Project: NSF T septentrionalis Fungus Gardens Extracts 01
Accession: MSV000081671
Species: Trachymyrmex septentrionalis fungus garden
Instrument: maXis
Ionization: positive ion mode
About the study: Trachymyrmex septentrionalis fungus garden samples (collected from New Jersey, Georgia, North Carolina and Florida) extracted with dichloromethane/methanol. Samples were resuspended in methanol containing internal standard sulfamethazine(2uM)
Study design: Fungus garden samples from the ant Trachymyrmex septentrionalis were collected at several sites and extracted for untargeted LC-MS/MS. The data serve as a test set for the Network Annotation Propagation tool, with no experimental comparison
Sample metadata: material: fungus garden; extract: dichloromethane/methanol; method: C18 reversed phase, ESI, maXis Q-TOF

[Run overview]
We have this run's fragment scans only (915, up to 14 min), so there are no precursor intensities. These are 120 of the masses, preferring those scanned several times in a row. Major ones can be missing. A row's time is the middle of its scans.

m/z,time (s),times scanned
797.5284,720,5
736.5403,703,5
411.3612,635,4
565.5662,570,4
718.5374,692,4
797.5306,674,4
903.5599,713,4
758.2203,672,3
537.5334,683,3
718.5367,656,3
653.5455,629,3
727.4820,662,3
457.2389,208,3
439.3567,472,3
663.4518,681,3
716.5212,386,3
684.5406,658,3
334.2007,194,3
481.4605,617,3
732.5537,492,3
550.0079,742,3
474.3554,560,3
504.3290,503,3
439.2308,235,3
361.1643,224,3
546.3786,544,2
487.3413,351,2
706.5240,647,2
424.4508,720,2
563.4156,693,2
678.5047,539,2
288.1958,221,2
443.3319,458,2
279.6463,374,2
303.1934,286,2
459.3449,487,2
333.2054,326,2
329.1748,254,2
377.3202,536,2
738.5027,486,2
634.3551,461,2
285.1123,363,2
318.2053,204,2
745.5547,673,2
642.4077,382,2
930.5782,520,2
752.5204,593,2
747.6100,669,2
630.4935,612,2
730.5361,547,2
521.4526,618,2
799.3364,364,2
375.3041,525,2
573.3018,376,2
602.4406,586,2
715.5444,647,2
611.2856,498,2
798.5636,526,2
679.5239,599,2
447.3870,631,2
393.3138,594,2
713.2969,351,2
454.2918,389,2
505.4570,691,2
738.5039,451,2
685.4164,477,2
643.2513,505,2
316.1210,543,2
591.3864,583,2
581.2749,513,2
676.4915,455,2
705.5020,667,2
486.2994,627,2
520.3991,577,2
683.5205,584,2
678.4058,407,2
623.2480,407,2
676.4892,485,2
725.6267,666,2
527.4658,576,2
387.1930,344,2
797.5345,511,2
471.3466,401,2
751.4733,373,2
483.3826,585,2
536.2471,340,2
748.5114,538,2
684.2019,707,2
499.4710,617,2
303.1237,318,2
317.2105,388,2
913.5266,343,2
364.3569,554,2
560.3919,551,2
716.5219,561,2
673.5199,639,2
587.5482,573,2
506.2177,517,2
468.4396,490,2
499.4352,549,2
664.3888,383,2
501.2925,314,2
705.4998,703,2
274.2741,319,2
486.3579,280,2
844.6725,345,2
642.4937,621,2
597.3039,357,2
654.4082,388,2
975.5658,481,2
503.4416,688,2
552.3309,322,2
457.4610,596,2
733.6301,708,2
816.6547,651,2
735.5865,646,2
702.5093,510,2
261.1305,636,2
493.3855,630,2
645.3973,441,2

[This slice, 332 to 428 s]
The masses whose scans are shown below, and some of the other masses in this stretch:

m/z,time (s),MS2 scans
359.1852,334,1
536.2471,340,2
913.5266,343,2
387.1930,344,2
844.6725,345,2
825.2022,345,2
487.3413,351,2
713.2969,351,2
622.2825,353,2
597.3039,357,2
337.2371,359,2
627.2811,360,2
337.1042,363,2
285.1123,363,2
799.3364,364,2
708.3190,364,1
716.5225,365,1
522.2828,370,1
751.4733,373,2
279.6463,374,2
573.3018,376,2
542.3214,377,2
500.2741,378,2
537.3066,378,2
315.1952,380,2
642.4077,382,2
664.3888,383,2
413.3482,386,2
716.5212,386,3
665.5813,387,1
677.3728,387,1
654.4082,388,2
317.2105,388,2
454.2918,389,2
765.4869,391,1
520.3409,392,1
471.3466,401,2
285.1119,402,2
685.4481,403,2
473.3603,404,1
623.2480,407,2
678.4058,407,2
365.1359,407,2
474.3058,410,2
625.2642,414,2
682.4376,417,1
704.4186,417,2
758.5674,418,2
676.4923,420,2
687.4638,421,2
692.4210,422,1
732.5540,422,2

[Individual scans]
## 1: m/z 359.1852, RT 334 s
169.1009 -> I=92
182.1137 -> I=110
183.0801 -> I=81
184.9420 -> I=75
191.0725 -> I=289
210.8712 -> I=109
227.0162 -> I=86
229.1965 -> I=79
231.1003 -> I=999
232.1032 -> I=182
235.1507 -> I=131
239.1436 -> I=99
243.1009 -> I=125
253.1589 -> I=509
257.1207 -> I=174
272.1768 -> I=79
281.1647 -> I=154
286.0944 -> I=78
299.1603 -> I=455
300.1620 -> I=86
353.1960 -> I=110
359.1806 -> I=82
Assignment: Composition C21H27O5+; not identified further. A better scan would help confirm this. Much of the strong signal is not assigned to this ion.

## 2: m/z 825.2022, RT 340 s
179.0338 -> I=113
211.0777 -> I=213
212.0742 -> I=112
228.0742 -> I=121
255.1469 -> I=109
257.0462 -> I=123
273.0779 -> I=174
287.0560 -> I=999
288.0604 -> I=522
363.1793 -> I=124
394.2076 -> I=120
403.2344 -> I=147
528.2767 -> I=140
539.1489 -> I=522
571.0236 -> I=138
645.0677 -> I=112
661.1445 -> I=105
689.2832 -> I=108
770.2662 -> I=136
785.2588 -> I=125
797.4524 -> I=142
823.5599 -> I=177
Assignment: Tentative composition C43H37O17+. A better scan would help confirm this.

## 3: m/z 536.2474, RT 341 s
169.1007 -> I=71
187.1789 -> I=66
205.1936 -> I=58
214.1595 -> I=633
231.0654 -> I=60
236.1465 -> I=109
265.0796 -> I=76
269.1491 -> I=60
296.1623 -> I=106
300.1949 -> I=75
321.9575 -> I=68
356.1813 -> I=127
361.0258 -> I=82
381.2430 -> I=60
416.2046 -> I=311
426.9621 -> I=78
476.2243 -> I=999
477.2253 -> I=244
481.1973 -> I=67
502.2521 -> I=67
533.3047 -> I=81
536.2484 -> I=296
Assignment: Tentative composition C25H39NNaO10+. A better scan would help confirm this. Estimated probability 0.77.
Peak assignments:
169.1007 = C13H13+
214.1595 = C15H20N+
231.0654 = C13H11O4+
296.1623 = C17H23NNaO2+
300.1949 = C19H26NO2+
356.1813 = C19H27NNaO4+
476.2243 = C23H35NNaO8+ (loss of C2H4O2)
536.2484 = precursor

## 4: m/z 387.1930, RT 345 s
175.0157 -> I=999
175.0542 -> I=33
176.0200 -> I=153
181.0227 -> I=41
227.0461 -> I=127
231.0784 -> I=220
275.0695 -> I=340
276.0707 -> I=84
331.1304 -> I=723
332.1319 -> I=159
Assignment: Tentative composition C19H32O6P+. Estimated probability 0.66.
Ranked candidates for C19H31O6P [M+H]+:
CC(C)(C)c1ccc(OP2(=O)OCC(CO)(CO)CO2)c(C(C)(C)C)c1 (in silico), p=18%
something else, p=82%
Peak assignments:
175.0157 = C6H8O4P+
227.0461 = C10H12O4P+
231.0784 = C10H16O4P+
331.1304 = C15H24O6P+ (loss of C4H8)

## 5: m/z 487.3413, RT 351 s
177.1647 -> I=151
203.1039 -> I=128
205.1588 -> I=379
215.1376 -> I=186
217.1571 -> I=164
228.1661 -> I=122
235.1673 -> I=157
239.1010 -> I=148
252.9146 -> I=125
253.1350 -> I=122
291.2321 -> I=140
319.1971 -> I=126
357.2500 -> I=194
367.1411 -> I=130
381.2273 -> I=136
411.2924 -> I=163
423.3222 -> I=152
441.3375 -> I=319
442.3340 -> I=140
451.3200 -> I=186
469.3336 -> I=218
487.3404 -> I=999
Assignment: Composition C30H47O5+; not identified further.

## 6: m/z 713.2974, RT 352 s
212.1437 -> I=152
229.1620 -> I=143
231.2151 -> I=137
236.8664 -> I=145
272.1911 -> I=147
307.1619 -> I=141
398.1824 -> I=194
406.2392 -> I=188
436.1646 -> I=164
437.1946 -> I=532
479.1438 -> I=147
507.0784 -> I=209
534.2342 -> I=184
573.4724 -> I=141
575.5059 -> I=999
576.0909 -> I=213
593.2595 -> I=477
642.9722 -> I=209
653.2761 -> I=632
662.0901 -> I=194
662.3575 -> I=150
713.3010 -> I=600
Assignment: Tentative composition C32H50NaO16+. A better scan would help confirm this. Much of the strong signal is not assigned to this ion.

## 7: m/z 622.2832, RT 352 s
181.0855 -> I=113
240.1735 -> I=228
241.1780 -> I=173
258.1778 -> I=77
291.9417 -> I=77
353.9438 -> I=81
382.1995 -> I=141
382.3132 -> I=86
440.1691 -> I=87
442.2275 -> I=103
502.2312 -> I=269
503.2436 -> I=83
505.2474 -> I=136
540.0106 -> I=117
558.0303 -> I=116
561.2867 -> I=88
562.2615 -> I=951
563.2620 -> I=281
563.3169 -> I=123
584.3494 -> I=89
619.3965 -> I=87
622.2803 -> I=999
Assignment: Tentative composition C29H45NNaO12+. Estimated probability 0.54.
Peak assignments:
181.0855 = C10H13O3+
240.1735 = C17H22N+
241.1780 = C12H26NaO3+
382.1995 = C21H29NNaO4+
442.2275 = C18H36NO11+
503.2436 = C22H40NaO11+
562.2615 = C27H41NNaO10+ (loss of C2H4O2)
622.2803 = precursor

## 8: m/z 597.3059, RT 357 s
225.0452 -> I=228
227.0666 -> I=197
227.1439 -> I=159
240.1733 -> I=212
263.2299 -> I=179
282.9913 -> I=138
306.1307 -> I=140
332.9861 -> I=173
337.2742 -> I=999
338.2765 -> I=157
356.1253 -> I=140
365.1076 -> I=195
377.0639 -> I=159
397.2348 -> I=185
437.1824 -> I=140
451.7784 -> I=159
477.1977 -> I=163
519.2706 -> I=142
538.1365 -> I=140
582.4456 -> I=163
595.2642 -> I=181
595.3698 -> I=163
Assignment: Tentative composition C27H50O12P+. A better scan would help confirm this.

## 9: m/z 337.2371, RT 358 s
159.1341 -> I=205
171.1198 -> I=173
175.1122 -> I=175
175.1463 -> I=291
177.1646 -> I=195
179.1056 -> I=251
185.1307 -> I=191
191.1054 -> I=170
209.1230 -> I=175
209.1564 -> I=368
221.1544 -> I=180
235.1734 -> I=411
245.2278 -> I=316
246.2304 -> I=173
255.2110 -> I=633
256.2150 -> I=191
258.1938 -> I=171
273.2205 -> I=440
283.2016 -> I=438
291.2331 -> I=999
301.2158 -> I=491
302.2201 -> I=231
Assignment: Composition C20H33O4+; not identified further.

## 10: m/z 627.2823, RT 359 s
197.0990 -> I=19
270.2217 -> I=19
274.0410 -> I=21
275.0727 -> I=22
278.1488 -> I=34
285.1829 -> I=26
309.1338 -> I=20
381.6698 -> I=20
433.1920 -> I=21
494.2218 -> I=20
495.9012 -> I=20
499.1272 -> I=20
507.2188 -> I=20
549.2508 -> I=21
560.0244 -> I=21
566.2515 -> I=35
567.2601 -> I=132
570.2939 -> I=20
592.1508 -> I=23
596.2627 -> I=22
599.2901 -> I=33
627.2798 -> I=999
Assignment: Tentative composition C35H39N4O7+. A better scan would help confirm this. Estimated probability 0.78.
Ranked candidates for C35H38N4O7 [M+H]+:
CCC1c2cc3[nH]c4c(c3C)C(=O)C(O)(C(=O)OC)c4c3nc(cc4[nH]c(cc(n2)C1C)c(C(C)=O)c4C)C(C)C3CCC(=O)O, p=11%
something else, p=89%
Peak assignments:
270.2217 = C19H28N+
278.1488 = C14H20N3O3+
285.1829 = C17H23N3O+•
433.1920 = C29H25N2O2+
494.2218 = C34H28N3O+
507.2188 = C34H27N4O+
549.2508 = C33H33N4O4+ (loss of C2H6O3)
567.2601 = C33H35N4O5+ (loss of C2H4O2)
596.2627 = C34H36N4O6+•
627.2798 = precursor

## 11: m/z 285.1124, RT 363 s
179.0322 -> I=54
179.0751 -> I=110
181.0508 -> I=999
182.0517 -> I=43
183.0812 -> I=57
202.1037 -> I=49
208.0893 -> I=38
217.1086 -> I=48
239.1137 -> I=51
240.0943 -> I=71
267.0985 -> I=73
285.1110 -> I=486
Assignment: Composition C17H17O4+; not identified further. A better scan would help confirm this.

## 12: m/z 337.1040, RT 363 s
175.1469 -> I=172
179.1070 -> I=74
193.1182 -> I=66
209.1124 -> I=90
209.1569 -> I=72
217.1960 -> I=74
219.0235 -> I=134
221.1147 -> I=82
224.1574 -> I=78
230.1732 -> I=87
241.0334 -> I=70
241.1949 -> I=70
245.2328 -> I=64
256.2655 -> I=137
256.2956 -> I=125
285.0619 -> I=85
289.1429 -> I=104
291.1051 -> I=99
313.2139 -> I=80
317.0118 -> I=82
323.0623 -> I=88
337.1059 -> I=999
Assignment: Tentative composition C18H18NaO5+. Another ion of the same compound would help confirm this.

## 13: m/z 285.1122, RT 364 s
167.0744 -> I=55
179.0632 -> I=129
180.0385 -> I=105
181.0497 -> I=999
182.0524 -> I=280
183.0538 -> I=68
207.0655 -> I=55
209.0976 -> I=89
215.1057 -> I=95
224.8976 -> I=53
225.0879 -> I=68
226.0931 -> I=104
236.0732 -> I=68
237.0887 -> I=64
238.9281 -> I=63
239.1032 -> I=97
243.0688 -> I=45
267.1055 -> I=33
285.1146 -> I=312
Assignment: Likely formula C17H16O4 ([M+H]+, ion C17H17O4+). Estimated probability 0.87.
Peak assignments:
181.0497 = C9H9O4+
207.0655 = C11H11O4+ (loss of C6H6)
215.1057 = C14H15O2+ (loss of C3H2O2)
285.1146 = precursor

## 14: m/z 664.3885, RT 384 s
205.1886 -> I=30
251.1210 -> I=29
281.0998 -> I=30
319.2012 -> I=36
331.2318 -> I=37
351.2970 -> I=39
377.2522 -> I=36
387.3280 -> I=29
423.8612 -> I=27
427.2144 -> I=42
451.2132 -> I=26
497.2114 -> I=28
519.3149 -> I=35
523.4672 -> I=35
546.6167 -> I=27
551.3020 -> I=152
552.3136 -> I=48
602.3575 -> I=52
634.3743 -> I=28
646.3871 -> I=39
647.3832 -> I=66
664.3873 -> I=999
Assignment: Tentative composition C31H55N5NaO9+. A better scan would help confirm this. Estimated probability 0.82.
Ranked candidates for C31H55N5O9 [M+Na]+:
Stephensiolide D, CCCCCCCCCC(=O)NC1C(=O)NC(CO)C(=O)NC(CO)C(=O)NC(C(C)C)C(=O)NC(C(C)CC)C(=O)OC1C, p=26%
CCCCCCC1OC(=O)CN=C(O)C(C(C)O)N=C(O)C(CO)N=C(O)C(C(C)C)N=C(O)C(CC(C)C)N(C)C(=O)C1C, p=6%
CCCCCCC1OC(=O)CNC(=O)C(C(C)O)NC(=O)C(CO)NC(=O)C(C(C)CC)NC(=O)C(CC(C)C)NC(=O)C1C, p=4%
something else, p=64%
Peak assignments:
319.2012 = C18H27N2O3+
331.2318 = C13H32N4NaO4+
427.2144 = C17H32N4NaO7+
551.3020 = C25H44N4NaO8+
647.3832 = C31H54N5NaO8+•
664.3873 = precursor

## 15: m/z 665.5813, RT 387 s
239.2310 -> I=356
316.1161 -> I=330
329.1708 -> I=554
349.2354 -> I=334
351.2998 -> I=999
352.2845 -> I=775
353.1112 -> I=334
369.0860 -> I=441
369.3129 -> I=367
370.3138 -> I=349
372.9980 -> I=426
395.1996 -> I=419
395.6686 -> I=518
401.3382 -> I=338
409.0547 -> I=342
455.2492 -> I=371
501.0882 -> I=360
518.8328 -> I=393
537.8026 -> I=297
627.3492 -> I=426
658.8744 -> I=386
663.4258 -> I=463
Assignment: Tentative composition C40H77N2O5+. Much of the strong signal is not assigned to this ion.

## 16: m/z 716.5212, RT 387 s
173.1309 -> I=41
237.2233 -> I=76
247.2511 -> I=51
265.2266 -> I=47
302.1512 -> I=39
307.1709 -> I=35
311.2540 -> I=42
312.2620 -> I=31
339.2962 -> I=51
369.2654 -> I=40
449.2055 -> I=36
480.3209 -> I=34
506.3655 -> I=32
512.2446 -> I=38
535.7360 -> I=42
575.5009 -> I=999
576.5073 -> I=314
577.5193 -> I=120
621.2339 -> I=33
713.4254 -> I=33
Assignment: PE 34:2, C39H74NO8P, [M+H]+; phosphatidylethanolamine by its class-specific fragments.
Peak assignments:
575.5009 = C37H67O4+
577.5193 = C37H69O4+

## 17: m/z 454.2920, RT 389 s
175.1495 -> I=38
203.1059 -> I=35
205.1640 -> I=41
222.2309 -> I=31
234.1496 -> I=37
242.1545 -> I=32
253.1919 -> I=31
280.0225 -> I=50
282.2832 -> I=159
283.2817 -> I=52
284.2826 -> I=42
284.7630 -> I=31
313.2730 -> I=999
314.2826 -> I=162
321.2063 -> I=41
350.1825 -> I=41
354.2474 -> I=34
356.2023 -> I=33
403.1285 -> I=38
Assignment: LPE 16:0, C21H44NO7P, [M+H]+; lysophosphatidylethanolamine by its class-specific fragments.
Peak assignments:
313.2730 = C19H37O3+
321.2063 = C19H29O4+

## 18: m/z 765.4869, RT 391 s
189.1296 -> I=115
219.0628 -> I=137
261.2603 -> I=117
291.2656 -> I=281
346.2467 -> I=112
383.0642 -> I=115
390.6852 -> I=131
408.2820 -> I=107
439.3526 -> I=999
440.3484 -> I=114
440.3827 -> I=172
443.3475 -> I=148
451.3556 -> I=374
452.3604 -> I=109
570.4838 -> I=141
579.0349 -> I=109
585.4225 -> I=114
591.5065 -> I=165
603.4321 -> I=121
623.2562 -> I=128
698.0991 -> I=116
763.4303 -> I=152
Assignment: Neutral losses: C6H10O5 to 603.4321, C6H12O6 to 585.4225. No formula scored well. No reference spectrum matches.

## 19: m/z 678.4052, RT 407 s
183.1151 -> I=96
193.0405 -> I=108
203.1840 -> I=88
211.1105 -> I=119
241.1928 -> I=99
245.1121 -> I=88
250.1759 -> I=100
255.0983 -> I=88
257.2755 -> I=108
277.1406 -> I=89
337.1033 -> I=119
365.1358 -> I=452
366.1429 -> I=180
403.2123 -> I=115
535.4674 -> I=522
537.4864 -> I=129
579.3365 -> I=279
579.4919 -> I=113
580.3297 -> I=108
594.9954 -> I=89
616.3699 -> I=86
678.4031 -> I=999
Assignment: Likely formula C32H57N5O9 ([M+Na]+, ion C32H57N5NaO9+). Another ion of the same compound would help confirm this. Estimated probability 0.91.
Peak assignments:
245.1121 = C10H17N2O5+
250.1759 = C10H24N3O4+
277.1406 = C14H22NaO4+
403.2123 = C23H31O6+
580.3297 = C26H47N5NaO8+ (loss of C6H10O)
678.4031 = precursor

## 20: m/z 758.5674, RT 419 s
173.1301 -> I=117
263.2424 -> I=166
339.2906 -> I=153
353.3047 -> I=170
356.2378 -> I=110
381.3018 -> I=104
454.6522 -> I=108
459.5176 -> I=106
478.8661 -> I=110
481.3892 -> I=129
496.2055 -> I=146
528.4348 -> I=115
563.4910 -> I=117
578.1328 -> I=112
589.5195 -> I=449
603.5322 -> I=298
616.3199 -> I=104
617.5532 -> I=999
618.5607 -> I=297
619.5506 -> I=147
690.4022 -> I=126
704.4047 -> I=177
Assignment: phosphatidylethanolamine; PE 37:2; C42H80NO8P; [M+H]+. Sum composition; the individual chains are not resolved.
Peak assignments:
339.2906 = C21H39O3+
353.3047 = C22H41O3+
356.2378 = C26H30N+
481.3892 = C29H53O5+
563.4910 = C35H65NO4+•
589.5195 = C38H69O4+
603.5322 = C39H71O4+
618.5607 = C36H77NO4P+

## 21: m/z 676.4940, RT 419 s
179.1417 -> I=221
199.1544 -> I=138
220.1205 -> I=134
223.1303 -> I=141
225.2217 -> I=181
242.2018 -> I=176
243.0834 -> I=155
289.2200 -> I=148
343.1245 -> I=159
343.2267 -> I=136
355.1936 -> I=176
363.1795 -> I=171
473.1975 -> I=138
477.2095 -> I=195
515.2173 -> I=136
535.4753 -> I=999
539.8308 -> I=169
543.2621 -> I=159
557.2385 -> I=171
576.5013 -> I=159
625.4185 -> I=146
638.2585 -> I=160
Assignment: Level 3: PE 31:1 | C36H70NO8P | [M+H]+.
Peak assignments:
225.2217 = C15H29O+
242.2018 = C18H26+•
343.2267 = C22H31O3+

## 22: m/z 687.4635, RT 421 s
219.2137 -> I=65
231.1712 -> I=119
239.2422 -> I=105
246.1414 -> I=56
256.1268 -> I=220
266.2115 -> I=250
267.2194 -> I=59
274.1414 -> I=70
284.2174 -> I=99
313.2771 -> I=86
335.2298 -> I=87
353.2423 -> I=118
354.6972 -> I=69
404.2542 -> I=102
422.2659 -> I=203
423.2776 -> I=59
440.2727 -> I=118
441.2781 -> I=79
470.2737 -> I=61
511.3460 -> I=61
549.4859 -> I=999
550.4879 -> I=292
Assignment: Tentative composition C33H63N6O9+. Another ion of the same compound would help confirm this. Estimated probability 0.65.
Peak assignments:
231.1712 = C11H23N2O3+
266.2115 = C16H28NO2+
353.2423 = C19H33N2O4+
404.2542 = C24H36O5+•
470.2737 = C24H40NO8+

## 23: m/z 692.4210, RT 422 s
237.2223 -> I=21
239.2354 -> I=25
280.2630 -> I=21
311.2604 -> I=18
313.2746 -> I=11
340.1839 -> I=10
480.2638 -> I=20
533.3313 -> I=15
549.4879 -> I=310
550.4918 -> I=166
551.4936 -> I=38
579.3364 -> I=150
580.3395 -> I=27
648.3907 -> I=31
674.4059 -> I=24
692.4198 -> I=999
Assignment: Tentative composition C33H59N5NaO9+. A better scan would help confirm this.

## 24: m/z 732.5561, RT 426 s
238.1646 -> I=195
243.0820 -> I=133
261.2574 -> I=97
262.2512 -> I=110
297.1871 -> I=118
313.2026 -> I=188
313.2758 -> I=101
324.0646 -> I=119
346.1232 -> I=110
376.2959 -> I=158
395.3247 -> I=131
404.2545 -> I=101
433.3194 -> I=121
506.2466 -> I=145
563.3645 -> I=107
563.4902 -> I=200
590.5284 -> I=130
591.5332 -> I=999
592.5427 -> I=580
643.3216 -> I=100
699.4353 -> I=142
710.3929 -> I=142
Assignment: PE 35:1, C40H78NO8P, [M+H]+; phosphatidylethanolamine by its class-specific fragments.
Peak assignments:
238.1646 = C10H24NO5+
261.2574 = C19H33+
313.2026 = C20H27NO2+•
313.2758 = C22H35N+•
376.2959 = C20H43NO3P+
404.2545 = C20H39NO5P+
590.5284 = C34H73NO4P+
591.5332 = C38H71O4+
592.5427 = C34H75NO4P+

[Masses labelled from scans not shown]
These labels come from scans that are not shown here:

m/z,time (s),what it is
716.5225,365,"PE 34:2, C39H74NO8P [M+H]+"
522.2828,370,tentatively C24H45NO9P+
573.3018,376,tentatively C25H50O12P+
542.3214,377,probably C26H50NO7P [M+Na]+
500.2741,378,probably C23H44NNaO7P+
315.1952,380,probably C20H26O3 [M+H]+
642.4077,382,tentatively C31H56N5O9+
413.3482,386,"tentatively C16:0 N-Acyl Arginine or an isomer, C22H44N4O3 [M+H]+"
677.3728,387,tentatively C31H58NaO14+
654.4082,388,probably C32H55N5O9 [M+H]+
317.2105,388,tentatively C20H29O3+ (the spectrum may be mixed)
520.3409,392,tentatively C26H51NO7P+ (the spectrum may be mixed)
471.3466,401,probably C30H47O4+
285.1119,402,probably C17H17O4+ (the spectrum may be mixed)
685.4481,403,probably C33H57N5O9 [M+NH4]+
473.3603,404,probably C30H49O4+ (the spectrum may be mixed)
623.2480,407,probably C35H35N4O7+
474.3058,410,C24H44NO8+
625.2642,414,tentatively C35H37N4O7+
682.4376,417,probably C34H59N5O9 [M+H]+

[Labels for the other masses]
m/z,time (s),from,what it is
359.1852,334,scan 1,probably C21H27O5+ (the spectrum may be mixed)
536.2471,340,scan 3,tentatively C25H39NNaO10+
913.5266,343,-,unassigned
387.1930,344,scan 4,tentatively C19H32O6P+
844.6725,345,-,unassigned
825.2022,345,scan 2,tentatively C43H37O17+
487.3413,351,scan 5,probably C30H47O5+
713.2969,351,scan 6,tentatively C32H50NaO16+ (the spectrum may be mixed)
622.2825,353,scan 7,tentatively C29H45NNaO12+
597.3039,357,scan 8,tentatively C27H50O12P+
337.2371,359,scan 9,probably C20H33O4+
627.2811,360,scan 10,tentatively C35H39N4O7+
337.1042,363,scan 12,tentatively C18H18NaO5+
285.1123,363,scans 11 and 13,probably C17H16O4 [M+H]+
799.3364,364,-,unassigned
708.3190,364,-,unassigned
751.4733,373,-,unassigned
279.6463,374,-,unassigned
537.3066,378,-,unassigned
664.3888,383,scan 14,tentatively C31H55N5NaO9+
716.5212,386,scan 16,"PE 34:2, C39H74NO8P [M+H]+"
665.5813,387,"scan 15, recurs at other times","tentatively C40H77N2O5+ (the spectrum may be mixed) (perhaps background, or a peak's tail)"
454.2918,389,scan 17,"LPE 16:0, C21H44NO7P [M+H]+"
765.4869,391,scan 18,unassigned
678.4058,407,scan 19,probably C32H57N5O9 [M+Na]+
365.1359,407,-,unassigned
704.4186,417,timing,probably [M+Na]+ of the molecule that gives 682.4376 (C34H59N5O9)
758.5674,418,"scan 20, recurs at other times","PE 37:2, C42H80NO8P [M+H]+ (perhaps background, or a peak's tail)"
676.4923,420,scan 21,"PE 31:1, C36H70NO8P [M+H]+"
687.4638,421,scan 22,tentatively C33H63N6O9+
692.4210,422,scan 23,tentatively C33H59N5NaO9+
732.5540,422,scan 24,"PE 35:1, C40H78NO8P [M+H]+"

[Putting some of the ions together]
- At 417 s, 2 masses probably come from one molecule, C34H59N5O9: 682.4376 [M+H]+ and 704.4186 [M+Na]+.